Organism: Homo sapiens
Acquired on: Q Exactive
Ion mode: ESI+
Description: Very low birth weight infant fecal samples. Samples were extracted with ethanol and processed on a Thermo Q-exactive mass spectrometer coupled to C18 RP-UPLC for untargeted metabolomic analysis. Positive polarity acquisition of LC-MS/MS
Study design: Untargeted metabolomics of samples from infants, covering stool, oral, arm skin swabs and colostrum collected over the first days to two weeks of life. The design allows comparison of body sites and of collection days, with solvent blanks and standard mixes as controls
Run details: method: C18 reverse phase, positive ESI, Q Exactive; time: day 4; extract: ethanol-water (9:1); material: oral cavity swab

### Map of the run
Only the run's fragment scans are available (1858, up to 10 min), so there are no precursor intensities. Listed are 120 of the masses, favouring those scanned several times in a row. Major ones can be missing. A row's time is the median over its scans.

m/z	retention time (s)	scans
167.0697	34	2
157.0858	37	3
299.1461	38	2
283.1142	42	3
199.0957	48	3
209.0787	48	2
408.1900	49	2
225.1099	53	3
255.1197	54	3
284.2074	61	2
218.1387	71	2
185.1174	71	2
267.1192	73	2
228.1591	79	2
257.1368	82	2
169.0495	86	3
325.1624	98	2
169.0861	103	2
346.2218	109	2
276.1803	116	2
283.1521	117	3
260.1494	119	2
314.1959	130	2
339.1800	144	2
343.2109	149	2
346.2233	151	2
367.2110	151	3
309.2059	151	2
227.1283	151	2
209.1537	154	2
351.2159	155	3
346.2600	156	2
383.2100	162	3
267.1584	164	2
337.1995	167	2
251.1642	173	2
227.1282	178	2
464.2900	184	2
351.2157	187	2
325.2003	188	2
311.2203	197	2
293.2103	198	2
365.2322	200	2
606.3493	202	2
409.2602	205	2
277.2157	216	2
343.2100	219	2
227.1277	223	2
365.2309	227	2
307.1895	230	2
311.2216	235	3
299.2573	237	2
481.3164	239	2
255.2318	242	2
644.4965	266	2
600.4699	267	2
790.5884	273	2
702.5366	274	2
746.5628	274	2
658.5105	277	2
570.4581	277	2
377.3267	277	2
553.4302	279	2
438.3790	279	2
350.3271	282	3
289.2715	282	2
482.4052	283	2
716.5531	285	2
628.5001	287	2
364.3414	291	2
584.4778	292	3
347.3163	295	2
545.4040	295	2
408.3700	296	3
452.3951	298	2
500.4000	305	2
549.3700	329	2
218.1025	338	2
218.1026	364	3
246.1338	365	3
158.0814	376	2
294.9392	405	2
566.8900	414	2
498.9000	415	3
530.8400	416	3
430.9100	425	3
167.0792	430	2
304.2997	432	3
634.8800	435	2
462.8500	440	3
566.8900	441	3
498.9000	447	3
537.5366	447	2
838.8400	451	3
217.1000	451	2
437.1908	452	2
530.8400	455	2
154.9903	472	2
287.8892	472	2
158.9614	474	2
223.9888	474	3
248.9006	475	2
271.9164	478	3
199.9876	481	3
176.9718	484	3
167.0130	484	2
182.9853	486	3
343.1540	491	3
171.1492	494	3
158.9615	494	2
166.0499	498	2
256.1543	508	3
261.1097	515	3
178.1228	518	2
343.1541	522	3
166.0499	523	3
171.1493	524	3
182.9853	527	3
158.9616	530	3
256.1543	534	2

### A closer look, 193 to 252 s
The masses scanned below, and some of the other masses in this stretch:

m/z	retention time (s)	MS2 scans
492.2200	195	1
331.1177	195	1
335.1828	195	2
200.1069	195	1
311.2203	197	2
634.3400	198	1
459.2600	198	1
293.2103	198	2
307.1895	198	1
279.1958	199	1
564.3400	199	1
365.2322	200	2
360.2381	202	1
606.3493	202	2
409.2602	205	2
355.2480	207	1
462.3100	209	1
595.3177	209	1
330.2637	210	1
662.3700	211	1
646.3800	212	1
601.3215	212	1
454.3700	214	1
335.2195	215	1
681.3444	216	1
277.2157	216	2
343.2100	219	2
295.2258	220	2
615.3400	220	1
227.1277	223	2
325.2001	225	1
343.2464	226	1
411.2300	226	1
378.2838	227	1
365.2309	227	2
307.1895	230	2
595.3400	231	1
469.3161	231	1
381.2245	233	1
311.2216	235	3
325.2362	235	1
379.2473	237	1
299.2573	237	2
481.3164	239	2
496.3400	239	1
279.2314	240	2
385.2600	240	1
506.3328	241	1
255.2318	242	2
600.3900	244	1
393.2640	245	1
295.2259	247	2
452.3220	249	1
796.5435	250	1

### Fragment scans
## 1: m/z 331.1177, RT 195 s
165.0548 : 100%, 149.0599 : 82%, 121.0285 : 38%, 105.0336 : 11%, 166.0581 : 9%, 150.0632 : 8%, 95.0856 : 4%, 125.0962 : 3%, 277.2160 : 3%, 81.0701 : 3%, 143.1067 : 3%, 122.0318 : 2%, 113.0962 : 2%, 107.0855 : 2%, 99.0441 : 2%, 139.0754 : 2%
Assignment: C18H19O6+; most likely C18H18O6 as [M+H]+. No structure assigned. Class: Benzene and substituted derivatives.
Fragment ions:
95.0856 = C7H11+
105.0336 = C7H5O+
121.0285 = C7H5O2+
149.0599 = C9H9O2+
165.0548 = C9H9O3+
Ranked candidates for C18H18O6 [M+H]+:
O=C(OCCOCCOC(=O)c1ccc(O)cc1)c1ccccc1 (in silico) 0.15
O=C(OCCOCCOC(=O)c1ccccc1O)c1ccccc1 (in silico) 0.03
something else 0.82

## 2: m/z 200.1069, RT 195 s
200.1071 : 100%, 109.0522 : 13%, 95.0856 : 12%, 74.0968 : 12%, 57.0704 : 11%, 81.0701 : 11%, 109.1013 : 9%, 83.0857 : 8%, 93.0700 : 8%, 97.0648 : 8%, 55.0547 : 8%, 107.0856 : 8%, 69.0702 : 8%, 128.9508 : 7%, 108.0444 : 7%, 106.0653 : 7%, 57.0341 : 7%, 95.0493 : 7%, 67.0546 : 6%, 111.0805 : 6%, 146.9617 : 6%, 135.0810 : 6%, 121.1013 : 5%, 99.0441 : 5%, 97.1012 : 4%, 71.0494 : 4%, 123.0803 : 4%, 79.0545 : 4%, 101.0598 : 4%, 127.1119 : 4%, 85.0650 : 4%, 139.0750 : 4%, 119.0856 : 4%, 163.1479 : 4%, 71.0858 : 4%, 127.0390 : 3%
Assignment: C13H14NO+; most likely C13H13NO as [M+H]+. No structure assigned. Class: Benzene and substituted derivatives.
Fragment ions:
55.0547 = C4H7+
57.0341 = C3H5O+
57.0704 = C4H9+
67.0546 = C5H7+
69.0702 = C5H9+
71.0494 = C4H7O+
79.0545 = C6H7+
81.0701 = C6H9+
85.0650 = C5H9O+
93.0700 = C7H9+
95.0493 = C6H7O+
95.0856 = C7H11+
97.0648 = C6H9O+
106.0653 = C7H8N+
107.0856 = C8H11+
108.0444 = C6H6NO+
109.0522 = C6H7NO+•
111.0805 = C7H11O+
119.0856 = C9H11+
135.0810 = C9H11O+
200.1071 = C13H14NO+ precursor

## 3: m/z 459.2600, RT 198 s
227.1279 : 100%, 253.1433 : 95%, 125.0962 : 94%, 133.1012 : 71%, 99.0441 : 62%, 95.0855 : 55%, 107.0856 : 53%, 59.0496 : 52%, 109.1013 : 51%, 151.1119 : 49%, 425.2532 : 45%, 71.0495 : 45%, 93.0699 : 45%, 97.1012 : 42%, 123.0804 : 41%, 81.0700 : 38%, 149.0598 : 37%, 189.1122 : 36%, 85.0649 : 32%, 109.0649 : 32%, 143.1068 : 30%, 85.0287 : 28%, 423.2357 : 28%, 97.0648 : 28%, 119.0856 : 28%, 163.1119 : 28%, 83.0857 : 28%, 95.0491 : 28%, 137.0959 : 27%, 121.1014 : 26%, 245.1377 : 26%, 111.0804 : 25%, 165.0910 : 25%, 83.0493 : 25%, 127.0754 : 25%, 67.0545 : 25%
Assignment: Composition C23H39O9+; not identified further.
Fragment ions:
59.0496 = C3H7O+
67.0545 = C5H7+
71.0495 = C4H7O+
81.0700 = C6H9+
83.0493 = C5H7O+
83.0857 = C6H11+
85.0287 = C4H5O2+
85.0649 = C5H9O+
93.0699 = C7H9+
95.0491 = C6H7O+
95.0855 = C7H11+
97.0648 = C6H9O+
97.1012 = C7H13+
99.0441 = C5H7O2+
107.0856 = C8H11+
109.0649 = C7H9O+
109.1013 = C8H13+
111.0804 = C7H11O+
119.0856 = C9H11+
121.1014 = C9H13+
127.0754 = C7H11O2+
133.1012 = C10H13+
137.0959 = C9H13O+
143.1068 = C8H15O2+
149.0598 = C9H9O2+
151.1119 = C10H15O+
163.1119 = C11H15O+
165.0910 = C10H13O2+
189.1122 = C9H17O4+
227.1279 = C12H19O4+
245.1377 = C12H21O5+
253.1433 = C14H21O4+
423.2357 = C23H35O7+

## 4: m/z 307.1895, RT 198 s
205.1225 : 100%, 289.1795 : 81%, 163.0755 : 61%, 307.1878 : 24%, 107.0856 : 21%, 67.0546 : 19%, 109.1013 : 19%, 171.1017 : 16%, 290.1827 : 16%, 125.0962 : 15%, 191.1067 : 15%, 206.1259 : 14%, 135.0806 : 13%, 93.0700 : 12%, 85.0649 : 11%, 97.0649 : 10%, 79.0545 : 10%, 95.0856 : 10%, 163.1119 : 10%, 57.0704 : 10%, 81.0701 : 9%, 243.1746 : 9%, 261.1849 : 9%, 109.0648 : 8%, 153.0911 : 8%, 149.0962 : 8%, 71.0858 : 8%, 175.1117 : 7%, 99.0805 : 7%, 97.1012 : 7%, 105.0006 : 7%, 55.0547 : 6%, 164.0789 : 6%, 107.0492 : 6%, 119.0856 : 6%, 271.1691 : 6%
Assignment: Composition C18H27O4+; not identified further.
Fragment ions:
55.0547 = C4H7+
57.0704 = C4H9+
67.0546 = C5H7+
71.0858 = C5H11+
79.0545 = C6H7+
81.0701 = C6H9+
85.0649 = C5H9O+
93.0700 = C7H9+
95.0856 = C7H11+
97.0649 = C6H9O+
97.1012 = C7H13+
99.0805 = C6H11O+
107.0492 = C7H7O+
107.0856 = C8H11+
109.0648 = C7H9O+
109.1013 = C8H13+
119.0856 = C9H11+
135.0806 = C9H11O+
149.0962 = C10H13O+
153.0911 = C9H13O2+
163.0755 = C10H11O2+
163.1119 = C11H15O+
171.1017 = C9H15O3+
175.1117 = C12H15O+
191.1067 = C12H15O2+
205.1225 = C13H17O2+
243.1746 = C17H23O+
261.1849 = C17H25O2+
271.1691 = C18H23O2+
289.1795 = C18H25O3+
307.1878 = C18H27O4+ precursor

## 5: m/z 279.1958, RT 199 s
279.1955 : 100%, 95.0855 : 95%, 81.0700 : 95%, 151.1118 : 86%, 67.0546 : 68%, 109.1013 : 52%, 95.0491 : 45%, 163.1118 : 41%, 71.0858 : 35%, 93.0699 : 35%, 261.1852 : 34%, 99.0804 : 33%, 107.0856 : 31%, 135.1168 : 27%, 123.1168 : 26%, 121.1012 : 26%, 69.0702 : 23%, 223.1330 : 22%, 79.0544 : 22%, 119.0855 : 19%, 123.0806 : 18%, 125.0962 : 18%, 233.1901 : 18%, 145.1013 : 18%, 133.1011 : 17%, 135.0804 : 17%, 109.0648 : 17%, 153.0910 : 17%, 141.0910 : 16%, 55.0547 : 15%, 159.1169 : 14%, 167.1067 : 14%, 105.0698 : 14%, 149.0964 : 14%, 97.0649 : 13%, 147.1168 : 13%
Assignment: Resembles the [M+H]+ spectrum of FA 18:3;O (m/z 295.2268); the precursor differs by -CH4. So [M+H]+ of C17H26O3. The scaffold is a hypothesis.
Fragment ions:
55.0547 = C4H7+
67.0546 = C5H7+
69.0702 = C5H9+
71.0858 = C5H11+
79.0544 = C6H7+
81.0700 = C6H9+
93.0699 = C7H9+
95.0491 = C6H7O+
95.0855 = C7H11+
97.0649 = C6H9O+
99.0804 = C6H11O+
105.0698 = C8H9+
107.0856 = C8H11+
109.0648 = C7H9O+
109.1013 = C8H13+
119.0855 = C9H11+
121.1012 = C9H13+
123.1168 = C9H15+
133.1011 = C10H13+
135.0804 = C9H11O+
135.1168 = C10H15+
145.1013 = C11H13+
147.1168 = C11H15+
149.0964 = C10H13O+
151.1118 = C10H15O+
159.1169 = C12H15+
163.1118 = C11H15O+
233.1901 = C16H25O+
261.1852 = C17H25O2+
279.1955 = C17H27O3+ precursor

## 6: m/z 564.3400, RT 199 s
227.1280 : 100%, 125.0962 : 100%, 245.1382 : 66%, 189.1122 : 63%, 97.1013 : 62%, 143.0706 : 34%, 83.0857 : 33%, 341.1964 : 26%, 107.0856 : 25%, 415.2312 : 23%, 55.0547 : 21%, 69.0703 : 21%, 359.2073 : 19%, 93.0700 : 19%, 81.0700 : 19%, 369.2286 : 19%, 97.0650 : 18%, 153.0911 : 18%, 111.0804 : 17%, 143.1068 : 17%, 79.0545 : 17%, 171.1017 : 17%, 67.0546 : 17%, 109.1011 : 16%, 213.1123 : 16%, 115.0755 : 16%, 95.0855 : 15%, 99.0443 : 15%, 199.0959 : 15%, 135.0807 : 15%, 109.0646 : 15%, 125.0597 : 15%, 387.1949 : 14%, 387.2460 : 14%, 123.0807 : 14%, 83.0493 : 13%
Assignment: C27H50NO11+; most likely C27H46O11 as [M+NH4]+. No structure assigned.
Fragment ions:
55.0547 = C4H7+
67.0546 = C5H7+
69.0703 = C5H9+
79.0545 = C6H7+
81.0700 = C6H9+
83.0493 = C5H7O+
83.0857 = C6H11+
93.0700 = C7H9+
95.0855 = C7H11+
97.0650 = C6H9O+
97.1013 = C7H13+
99.0443 = C5H7O2+
107.0856 = C8H11+
109.0646 = C7H9O+
109.1011 = C8H13+
111.0804 = C7H11O+
115.0755 = C6H11O2+
125.0597 = C7H9O2+
135.0807 = C9H11O+
143.0706 = C7H11O3+
143.1068 = C8H15O2+
153.0911 = C9H13O2+
171.1017 = C9H15O3+
189.1122 = C9H17O4+
199.0959 = C10H15O4+
213.1123 = C11H17O4+
227.1280 = C12H19O4+
245.1382 = C12H21O5+
341.1964 = C18H29O6+
359.2073 = C18H31O7+
369.2286 = C20H33O6+
415.2312 = C21H35O8+

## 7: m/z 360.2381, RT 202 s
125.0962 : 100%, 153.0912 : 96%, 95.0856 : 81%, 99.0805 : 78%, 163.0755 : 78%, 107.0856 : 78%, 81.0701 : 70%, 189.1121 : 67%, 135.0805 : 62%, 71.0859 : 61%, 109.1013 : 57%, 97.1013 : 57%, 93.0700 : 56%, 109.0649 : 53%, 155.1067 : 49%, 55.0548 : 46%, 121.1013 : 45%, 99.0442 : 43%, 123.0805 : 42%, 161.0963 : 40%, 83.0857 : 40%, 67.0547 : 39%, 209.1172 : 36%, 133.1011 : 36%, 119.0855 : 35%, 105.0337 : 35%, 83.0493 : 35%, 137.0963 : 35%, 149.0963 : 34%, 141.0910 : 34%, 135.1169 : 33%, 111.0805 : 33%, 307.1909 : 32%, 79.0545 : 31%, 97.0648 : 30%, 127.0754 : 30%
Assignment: Tentatively the lipid FA 18:3;O4 (C18H30O6, [M+NH4]+).
Fragment ions:
55.0548 = C4H7+
67.0547 = C5H7+
71.0859 = C5H11+
79.0545 = C6H7+
81.0701 = C6H9+
83.0493 = C5H7O+
83.0857 = C6H11+
93.0700 = C7H9+
95.0856 = C7H11+
97.0648 = C6H9O+
97.1013 = C7H13+
99.0442 = C5H7O2+
99.0805 = C6H11O+
105.0337 = C7H5O+
107.0856 = C8H11+
109.0649 = C7H9O+
109.1013 = C8H13+
111.0805 = C7H11O+
119.0855 = C9H11+
121.1013 = C9H13+
127.0754 = C7H11O2+
133.1011 = C10H13+
135.0805 = C9H11O+
135.1169 = C10H15+
137.0963 = C9H13O+
141.0910 = C8H13O2+
149.0963 = C10H13O+
153.0912 = C9H13O2+
155.1067 = C9H15O2+
161.0963 = C11H13O+
163.0755 = C10H11O2+
189.1121 = C9H17O4+
307.1909 = C18H27O4+

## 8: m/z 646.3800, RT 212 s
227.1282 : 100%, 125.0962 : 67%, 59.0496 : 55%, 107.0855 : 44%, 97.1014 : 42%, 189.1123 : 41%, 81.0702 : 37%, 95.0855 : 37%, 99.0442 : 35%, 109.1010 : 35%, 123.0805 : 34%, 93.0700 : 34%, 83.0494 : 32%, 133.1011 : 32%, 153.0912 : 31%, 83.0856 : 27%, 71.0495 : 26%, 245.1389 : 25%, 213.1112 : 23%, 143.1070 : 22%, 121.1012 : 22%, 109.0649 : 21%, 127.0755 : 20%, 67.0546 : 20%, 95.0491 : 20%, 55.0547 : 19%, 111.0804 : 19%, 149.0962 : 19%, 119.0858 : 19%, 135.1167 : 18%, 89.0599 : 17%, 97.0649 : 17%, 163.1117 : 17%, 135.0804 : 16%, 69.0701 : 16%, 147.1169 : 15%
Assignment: Composition C32H56NO12+; not identified further. Another ion of the same compound would help confirm this.
Fragment ions:
55.0547 = C4H7+
59.0496 = C3H7O+
67.0546 = C5H7+
69.0701 = C5H9+
71.0495 = C4H7O+
81.0702 = C6H9+
83.0494 = C5H7O+
83.0856 = C6H11+
89.0599 = C4H9O2+
93.0700 = C7H9+
95.0491 = C6H7O+
95.0855 = C7H11+
97.0649 = C6H9O+
97.1014 = C7H13+
99.0442 = C5H7O2+
107.0855 = C8H11+
109.0649 = C7H9O+
109.1010 = C8H13+
111.0804 = C7H11O+
119.0858 = C9H11+
121.1012 = C9H13+
127.0755 = C7H11O2+
133.1011 = C10H13+
135.0804 = C9H11O+
135.1167 = C10H15+
143.1070 = C8H15O2+
147.1169 = C11H15+
149.0962 = C10H13O+
153.0912 = C9H13O2+
163.1117 = C11H15O+
189.1123 = C9H17O4+
213.1112 = C11H17O4+
227.1282 = C12H19O4+
245.1389 = C12H21O5+

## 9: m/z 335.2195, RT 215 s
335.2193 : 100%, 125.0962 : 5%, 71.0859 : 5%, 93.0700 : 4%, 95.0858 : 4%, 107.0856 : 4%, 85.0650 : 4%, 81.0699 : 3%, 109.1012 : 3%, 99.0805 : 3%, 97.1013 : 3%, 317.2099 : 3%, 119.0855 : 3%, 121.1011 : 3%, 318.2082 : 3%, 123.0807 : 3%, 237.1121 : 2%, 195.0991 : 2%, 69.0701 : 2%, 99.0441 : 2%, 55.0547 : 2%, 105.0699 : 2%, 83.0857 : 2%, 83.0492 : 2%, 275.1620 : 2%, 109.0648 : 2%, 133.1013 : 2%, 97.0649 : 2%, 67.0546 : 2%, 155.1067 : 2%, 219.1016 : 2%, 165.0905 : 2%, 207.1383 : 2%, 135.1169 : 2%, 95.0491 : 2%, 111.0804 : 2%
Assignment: C18H32NaO4+; most likely C18H32O4 as [M+Na]+. No structure assigned.
Fragment ions:
55.0547 = C4H7+
67.0546 = C5H7+
69.0701 = C5H9+
71.0859 = C5H11+
81.0699 = C6H9+
83.0492 = C5H7O+
83.0857 = C6H11+
85.0650 = C5H9O+
93.0700 = C7H9+
95.0491 = C6H7O+
95.0858 = C7H11+
97.0649 = C6H9O+
97.1013 = C7H13+
99.0441 = C5H7O2+
99.0805 = C6H11O+
105.0699 = C8H9+
107.0856 = C8H11+
109.0648 = C7H9O+
109.1012 = C8H13+
111.0804 = C7H11O+
119.0855 = C9H11+
121.1011 = C9H13+
133.1013 = C10H13+
135.1169 = C10H15+
155.1067 = C9H15O2+
165.0905 = C10H13O2+
195.0991 = C9H16NaO3+
207.1383 = C13H19O2+
275.1620 = C15H24NaO3+
317.2099 = C18H30NaO3+
335.2193 = C18H32NaO4+ precursor

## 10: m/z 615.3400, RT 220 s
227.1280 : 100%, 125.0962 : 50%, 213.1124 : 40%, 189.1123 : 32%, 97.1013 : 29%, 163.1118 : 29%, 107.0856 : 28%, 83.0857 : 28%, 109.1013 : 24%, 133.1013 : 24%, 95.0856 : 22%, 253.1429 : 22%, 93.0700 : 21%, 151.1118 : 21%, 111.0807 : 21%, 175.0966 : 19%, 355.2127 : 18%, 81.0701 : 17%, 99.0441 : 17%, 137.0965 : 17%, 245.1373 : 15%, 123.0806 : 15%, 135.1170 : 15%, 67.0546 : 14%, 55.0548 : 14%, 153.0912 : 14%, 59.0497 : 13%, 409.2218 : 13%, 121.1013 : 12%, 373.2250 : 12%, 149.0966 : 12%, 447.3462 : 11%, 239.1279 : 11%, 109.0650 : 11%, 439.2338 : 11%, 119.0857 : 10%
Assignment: Fragments with one fitting formula: 149.0966 C10H13O+, 137.0965 C9H13O+, 135.1170 C10H15+, 133.1013 C10H13+, 121.1013 C9H13+, 119.0857 C9H11+, 109.1013 C8H13+, 107.0856 C8H11+, 97.1013 C7H13+, 95.0856 C7H11+, 93.0700 C7H9+, 83.0857 C6H11+, 81.0701 C6H9+, 67.0546 C5H7+, 59.0497 C3H7O+, 55.0548 C4H7+. Tentative formulas, best first: C31H51O12+ 0.12. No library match.

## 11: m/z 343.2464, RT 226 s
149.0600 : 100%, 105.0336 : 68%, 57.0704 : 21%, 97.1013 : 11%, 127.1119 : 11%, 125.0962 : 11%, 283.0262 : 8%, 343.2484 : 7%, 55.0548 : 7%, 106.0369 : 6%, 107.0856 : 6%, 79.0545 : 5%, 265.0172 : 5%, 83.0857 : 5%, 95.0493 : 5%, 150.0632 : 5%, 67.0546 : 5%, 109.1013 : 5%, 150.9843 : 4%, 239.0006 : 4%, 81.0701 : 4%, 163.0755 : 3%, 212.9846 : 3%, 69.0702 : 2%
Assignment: Best ion formula, uncertain: C19H35O5+. A better scan would help confirm this.
Fragment ions:
55.0548 = C4H7+
57.0704 = C4H9+
67.0546 = C5H7+
79.0545 = C6H7+
83.0857 = C6H11+
95.0493 = C6H7O+
97.1013 = C7H13+
105.0336 = C7H5O+
107.0856 = C8H11+
109.1013 = C8H13+
127.1119 = C8H15O+
149.0600 = C9H9O2+
343.2484 = C19H35O5+ precursor

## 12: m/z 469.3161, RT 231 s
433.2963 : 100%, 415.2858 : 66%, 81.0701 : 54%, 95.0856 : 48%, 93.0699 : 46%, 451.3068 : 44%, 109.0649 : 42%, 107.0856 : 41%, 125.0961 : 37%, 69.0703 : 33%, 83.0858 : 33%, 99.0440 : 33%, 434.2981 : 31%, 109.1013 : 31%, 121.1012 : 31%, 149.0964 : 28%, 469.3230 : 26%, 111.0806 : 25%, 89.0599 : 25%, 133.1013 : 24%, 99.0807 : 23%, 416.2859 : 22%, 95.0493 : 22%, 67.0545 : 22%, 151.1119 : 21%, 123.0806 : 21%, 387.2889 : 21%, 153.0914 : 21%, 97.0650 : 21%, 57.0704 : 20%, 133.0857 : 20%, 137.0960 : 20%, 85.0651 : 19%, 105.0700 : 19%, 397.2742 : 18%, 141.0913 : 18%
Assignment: The ion is best explained as C26H45O7+.
Fragment ions:
57.0704 = C4H9+
67.0545 = C5H7+
69.0703 = C5H9+
81.0701 = C6H9+
83.0858 = C6H11+
85.0651 = C5H9O+
93.0699 = C7H9+
95.0493 = C6H7O+
95.0856 = C7H11+
97.0650 = C6H9O+
99.0440 = C5H7O2+
99.0807 = C6H11O+
105.0700 = C8H9+
107.0856 = C8H11+
109.0649 = C7H9O+
109.1013 = C8H13+
111.0806 = C7H11O+
121.1012 = C9H13+
133.1013 = C10H13+
137.0960 = C9H13O+
141.0913 = C8H13O2+
149.0964 = C10H13O+
151.1119 = C10H15O+
153.0914 = C9H13O2+
387.2889 = C25H39O3+
397.2742 = C26H37O3+
415.2858 = C26H39O4+
433.2963 = C26H41O5+
451.3068 = C26H43O6+

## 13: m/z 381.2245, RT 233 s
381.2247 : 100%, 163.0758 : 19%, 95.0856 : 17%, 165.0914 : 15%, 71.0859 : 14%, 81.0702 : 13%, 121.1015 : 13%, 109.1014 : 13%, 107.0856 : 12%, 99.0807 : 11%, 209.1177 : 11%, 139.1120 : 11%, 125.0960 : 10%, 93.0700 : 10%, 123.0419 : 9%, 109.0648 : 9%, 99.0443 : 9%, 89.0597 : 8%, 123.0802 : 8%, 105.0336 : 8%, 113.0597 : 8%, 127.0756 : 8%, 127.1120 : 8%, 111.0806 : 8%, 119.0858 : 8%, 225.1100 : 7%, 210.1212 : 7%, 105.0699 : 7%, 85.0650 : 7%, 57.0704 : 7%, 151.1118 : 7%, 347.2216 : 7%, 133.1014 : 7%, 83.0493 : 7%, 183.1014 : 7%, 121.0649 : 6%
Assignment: Composition C19H34NaO6+; not identified further. Another ion of the same compound would help confirm this.
Fragment ions:
57.0704 = C4H9+
71.0859 = C5H11+
81.0702 = C6H9+
83.0493 = C5H7O+
85.0650 = C5H9O+
89.0597 = C4H9O2+
93.0700 = C7H9+
95.0856 = C7H11+
99.0443 = C5H7O2+
99.0807 = C6H11O+
105.0336 = C7H5O+
105.0699 = C8H9+
107.0856 = C8H11+
109.0648 = C7H9O+
109.1014 = C8H13+
111.0806 = C7H11O+
113.0597 = C6H9O2+
119.0858 = C9H11+
121.0649 = C8H9O+
121.1015 = C9H13+
123.0419 = C5H8NaO2+
127.0756 = C7H11O2+
127.1120 = C8H15O+
133.1014 = C10H13+
139.1120 = C9H15O+
151.1118 = C10H15O+
163.0758 = C10H11O2+
165.0914 = C10H13O2+
183.1014 = C10H15O3+
209.1177 = C12H17O3+
225.1100 = C10H18NaO4+
381.2247 = C19H34NaO6+ precursor

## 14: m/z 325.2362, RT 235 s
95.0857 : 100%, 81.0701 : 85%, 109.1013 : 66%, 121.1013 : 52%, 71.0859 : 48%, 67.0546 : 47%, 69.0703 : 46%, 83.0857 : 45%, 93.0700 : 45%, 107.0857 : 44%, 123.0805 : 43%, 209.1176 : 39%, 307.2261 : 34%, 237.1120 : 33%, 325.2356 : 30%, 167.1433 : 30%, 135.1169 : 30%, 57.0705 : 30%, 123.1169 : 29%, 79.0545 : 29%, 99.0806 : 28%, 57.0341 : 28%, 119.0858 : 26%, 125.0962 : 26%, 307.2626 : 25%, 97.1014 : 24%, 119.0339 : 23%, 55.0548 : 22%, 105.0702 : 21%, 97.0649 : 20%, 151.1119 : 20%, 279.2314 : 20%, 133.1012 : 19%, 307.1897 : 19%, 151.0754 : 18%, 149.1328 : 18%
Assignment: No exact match. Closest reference: MG 16:1 ([M+H-H2O]+ 311.2581), shifted by +13.9793 (+O -H2). Ion formula C19H33O4+. The link is tentative.
Fragment ions:
55.0548 = C4H7+
57.0341 = C3H5O+
57.0705 = C4H9+
67.0546 = C5H7+
69.0703 = C5H9+
71.0859 = C5H11+
79.0545 = C6H7+
81.0701 = C6H9+
83.0857 = C6H11+
93.0700 = C7H9+
95.0857 = C7H11+
97.0649 = C6H9O+
97.1014 = C7H13+
99.0806 = C6H11O+
107.0857 = C8H11+
109.1013 = C8H13+
121.1013 = C9H13+
123.1169 = C9H15+
135.1169 = C10H15+
149.1328 = C11H17+
151.1119 = C10H15O+
325.2356 = C19H33O4+ precursor

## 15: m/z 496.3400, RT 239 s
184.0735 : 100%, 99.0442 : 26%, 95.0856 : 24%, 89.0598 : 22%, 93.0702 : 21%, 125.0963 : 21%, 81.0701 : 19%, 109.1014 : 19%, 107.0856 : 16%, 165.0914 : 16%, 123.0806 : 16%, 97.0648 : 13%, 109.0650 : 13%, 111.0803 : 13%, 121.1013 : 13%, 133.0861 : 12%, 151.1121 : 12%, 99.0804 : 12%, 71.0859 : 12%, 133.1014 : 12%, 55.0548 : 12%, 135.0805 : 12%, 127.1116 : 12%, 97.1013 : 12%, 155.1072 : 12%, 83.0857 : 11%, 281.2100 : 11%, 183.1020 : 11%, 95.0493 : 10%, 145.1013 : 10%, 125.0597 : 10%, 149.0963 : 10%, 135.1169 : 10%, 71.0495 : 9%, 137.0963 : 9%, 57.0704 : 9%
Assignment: Composition C24H51NO7P+; not identified further. Class: Glycerophospholipids.
Fragment ions:
55.0548 = C4H7+
57.0704 = C4H9+
71.0495 = C4H7O+
71.0859 = C5H11+
81.0701 = C6H9+
83.0857 = C6H11+
93.0702 = C7H9+
95.0493 = C6H7O+
95.0856 = C7H11+
97.0648 = C6H9O+
97.1013 = C7H13+
99.0442 = C5H7O2+
99.0804 = C6H11O+
107.0856 = C8H11+
109.0650 = C7H9O+
109.1014 = C8H13+
111.0803 = C7H11O+
121.1013 = C9H13+
125.0597 = C7H9O2+
127.1116 = C8H15O+
133.1014 = C10H13+
135.0805 = C9H11O+
135.1169 = C10H15+
137.0963 = C9H13O+
145.1013 = C11H13+
149.0963 = C10H13O+
151.1121 = C10H15O+
155.1072 = C9H15O2+
165.0914 = C10H13O2+
183.1020 = C10H15O3+
184.0735 = C5H15NO4P+

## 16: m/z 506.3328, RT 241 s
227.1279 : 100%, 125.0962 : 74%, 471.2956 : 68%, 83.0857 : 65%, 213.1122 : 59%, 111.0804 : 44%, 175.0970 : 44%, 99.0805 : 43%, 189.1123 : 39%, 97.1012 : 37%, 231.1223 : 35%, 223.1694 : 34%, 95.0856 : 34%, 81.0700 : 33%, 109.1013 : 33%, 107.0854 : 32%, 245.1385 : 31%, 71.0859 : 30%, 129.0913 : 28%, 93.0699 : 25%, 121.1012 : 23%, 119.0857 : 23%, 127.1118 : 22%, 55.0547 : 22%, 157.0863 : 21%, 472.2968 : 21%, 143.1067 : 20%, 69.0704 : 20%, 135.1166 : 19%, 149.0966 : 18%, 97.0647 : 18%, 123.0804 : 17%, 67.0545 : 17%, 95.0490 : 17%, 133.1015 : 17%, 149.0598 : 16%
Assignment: C25H48NO9+; most likely C25H44O9 as [M+NH4]+. No structure assigned.
Fragment ions:
55.0547 = C4H7+
67.0545 = C5H7+
69.0704 = C5H9+
71.0859 = C5H11+
81.0700 = C6H9+
83.0857 = C6H11+
93.0699 = C7H9+
95.0490 = C6H7O+
95.0856 = C7H11+
97.0647 = C6H9O+
97.1012 = C7H13+
99.0805 = C6H11O+
107.0854 = C8H11+
109.1013 = C8H13+
111.0804 = C7H11O+
119.0857 = C9H11+
121.1012 = C9H13+
127.1118 = C8H15O+
129.0913 = C7H13O2+
133.1015 = C10H13+
135.1166 = C10H15+
143.1067 = C8H15O2+
149.0598 = C9H9O2+
149.0966 = C10H13O+
157.0863 = C8H13O3+
175.0970 = C8H15O4+
189.1123 = C9H17O4+
213.1122 = C11H17O4+
223.1694 = C14H23O2+
227.1279 = C12H19O4+
231.1223 = C11H19O5+
245.1385 = C12H21O5+
471.2956 = C25H43O8+

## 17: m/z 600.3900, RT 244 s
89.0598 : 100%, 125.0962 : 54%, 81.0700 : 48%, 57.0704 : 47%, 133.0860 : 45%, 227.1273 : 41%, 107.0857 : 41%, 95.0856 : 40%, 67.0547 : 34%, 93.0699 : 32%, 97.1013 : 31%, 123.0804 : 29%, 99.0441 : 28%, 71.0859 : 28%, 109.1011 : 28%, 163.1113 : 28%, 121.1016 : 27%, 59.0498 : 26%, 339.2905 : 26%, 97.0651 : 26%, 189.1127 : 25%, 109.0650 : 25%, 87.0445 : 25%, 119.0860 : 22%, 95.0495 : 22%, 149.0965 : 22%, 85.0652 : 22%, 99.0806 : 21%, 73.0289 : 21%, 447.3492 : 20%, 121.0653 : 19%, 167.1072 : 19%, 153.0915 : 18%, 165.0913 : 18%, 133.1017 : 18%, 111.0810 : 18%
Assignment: Tentative formulas, best first: C35H54NO7+ 0.54. Assuming C35H54NO7+: peaks explained: 447.3492 C28H47O4+, 339.2905 C21H39O3+, 227.1273 C12H19O4+, 189.1127 C9H17O4+, 167.1072 C10H15O2+, 165.0913 C10H13O2+, 163.1113 C11H15O+, 153.0915 C9H13O2+, 149.0965 C10H13O+, 133.1017 C10H13+, 121.1016 C9H13+, 121.0653 C8H9O+, 119.0860 C9H11+, 111.0810 C7H11O+, 109.1011 C8H13+, 109.0650 C7H9O+, 107.0857 C8H11+, 99.0806 C6H11O+, 99.0441 C5H7O2+, 97.1013 C7H13+, 97.0651 C6H9O+, 95.0856 C7H11+, 95.0495 C6H7O+, 93.0699 C7H9+, 87.0445 C4H7O2+, 85.0652 C5H9O+, 81.0700 C6H9+, 73.0289 C3H5O2+, 71.0859 C5H11+, 67.0547 C5H7+, 59.0498 C3H7O+, 57.0704 C4H9+. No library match.

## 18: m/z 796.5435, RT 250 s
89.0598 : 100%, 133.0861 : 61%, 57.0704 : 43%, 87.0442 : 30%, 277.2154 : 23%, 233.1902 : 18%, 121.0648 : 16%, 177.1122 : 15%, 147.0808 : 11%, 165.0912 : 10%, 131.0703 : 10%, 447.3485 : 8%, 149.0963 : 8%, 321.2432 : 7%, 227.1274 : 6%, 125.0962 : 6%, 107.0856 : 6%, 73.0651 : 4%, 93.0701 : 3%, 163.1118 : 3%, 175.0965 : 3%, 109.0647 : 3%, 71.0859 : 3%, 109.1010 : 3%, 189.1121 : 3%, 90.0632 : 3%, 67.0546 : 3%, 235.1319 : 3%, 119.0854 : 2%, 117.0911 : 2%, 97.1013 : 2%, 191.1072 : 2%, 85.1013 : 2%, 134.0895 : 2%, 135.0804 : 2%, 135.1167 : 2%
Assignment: C40H78NO14+; most likely C40H74O14 as [M+NH4]+. No structure assigned. Class: Benzene and substituted derivatives.
Fragment ions:
57.0704 = C4H9+
87.0442 = C4H7O2+
89.0598 = C4H9O2+
107.0856 = C8H11+
121.0648 = C8H9O+
131.0703 = C6H11O3+
133.0861 = C6H13O3+
147.0808 = C10H11O+
149.0963 = C10H13O+
165.0912 = C10H13O2+
177.1122 = C8H17O4+
227.1274 = C12H19O4+
233.1902 = C16H25O+
277.2154 = C18H29O2+
321.2432 = C20H33O3+
Ranked candidates for C40H74O14 [M+NH4]+:
Triton X-100.13, CC(C)(C)CC(C)(C)c1ccc(OCCOCCOCCOCCOCCOCCOCCOCCOCCOCCOCCOCCOCCO)cc1 0.48
CCCCCCCCc1ccc(OCCOCCOCCOCCOCCOCCOCCOCCOCCOCCOCCOCCOCCO)cc1 0.15
something else 0.37

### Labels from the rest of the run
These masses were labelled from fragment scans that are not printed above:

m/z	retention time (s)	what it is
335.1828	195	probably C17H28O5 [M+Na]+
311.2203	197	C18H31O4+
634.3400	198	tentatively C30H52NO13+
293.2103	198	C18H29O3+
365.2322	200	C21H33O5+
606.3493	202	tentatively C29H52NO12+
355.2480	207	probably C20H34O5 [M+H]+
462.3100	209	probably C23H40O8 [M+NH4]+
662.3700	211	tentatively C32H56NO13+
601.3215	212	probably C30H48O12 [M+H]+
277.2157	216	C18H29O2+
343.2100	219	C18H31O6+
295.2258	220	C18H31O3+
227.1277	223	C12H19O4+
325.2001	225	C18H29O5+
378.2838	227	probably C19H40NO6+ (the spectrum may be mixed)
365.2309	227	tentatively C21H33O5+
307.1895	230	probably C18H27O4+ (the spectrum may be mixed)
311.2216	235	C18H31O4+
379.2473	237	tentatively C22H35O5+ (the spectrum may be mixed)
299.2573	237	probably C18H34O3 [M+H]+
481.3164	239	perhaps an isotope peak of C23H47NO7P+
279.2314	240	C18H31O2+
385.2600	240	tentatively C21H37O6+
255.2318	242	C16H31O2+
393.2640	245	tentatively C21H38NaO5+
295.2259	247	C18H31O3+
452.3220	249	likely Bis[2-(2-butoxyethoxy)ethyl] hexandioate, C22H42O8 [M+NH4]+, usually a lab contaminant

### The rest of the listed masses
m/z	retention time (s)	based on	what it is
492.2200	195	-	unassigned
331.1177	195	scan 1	probably C18H18O6 [M+H]+
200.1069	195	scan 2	probably C13H13NO [M+H]+
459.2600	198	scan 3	C23H39O9+
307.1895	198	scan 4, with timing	probably [M+H-2H2O]+ of the molecule that gives 360.2381 (tentatively FA 18:3;O4)
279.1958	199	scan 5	probably C17H26O3 [M+H]+
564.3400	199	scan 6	probably C27H46O11 [M+NH4]+
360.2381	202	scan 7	tentatively FA 18:3;O4, C18H30O6 [M+NH4]+
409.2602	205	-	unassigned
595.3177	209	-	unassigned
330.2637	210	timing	probably [M+NH4]+ of the molecule that gives 335.2195 (C18H32O4)
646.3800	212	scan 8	probably C32H56NO12+
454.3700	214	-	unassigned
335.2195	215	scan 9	probably C18H32O4 [M+Na]+
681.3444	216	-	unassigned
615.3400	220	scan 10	unassigned
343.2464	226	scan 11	tentatively C19H35O5+
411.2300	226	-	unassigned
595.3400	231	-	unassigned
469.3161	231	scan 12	C26H45O7+
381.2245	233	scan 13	probably C19H34NaO6+
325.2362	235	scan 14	C19H33O4+
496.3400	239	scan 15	C24H51NO7P+
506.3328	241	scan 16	probably C25H44O9 [M+NH4]+
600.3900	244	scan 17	unassigned
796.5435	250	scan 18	probably C40H74O14 [M+NH4]+

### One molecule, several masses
- At 202 s, 2 masses probably come from one molecule, tentatively FA 18:3;O4 (C18H30O6): 360.2381 [M+NH4]+ and 307.1895 [M+H-2H2O]+.
- At 215 s, 2 masses probably come from one molecule, C18H32O4: 335.2195 [M+Na]+ and 330.2637 [M+NH4]+.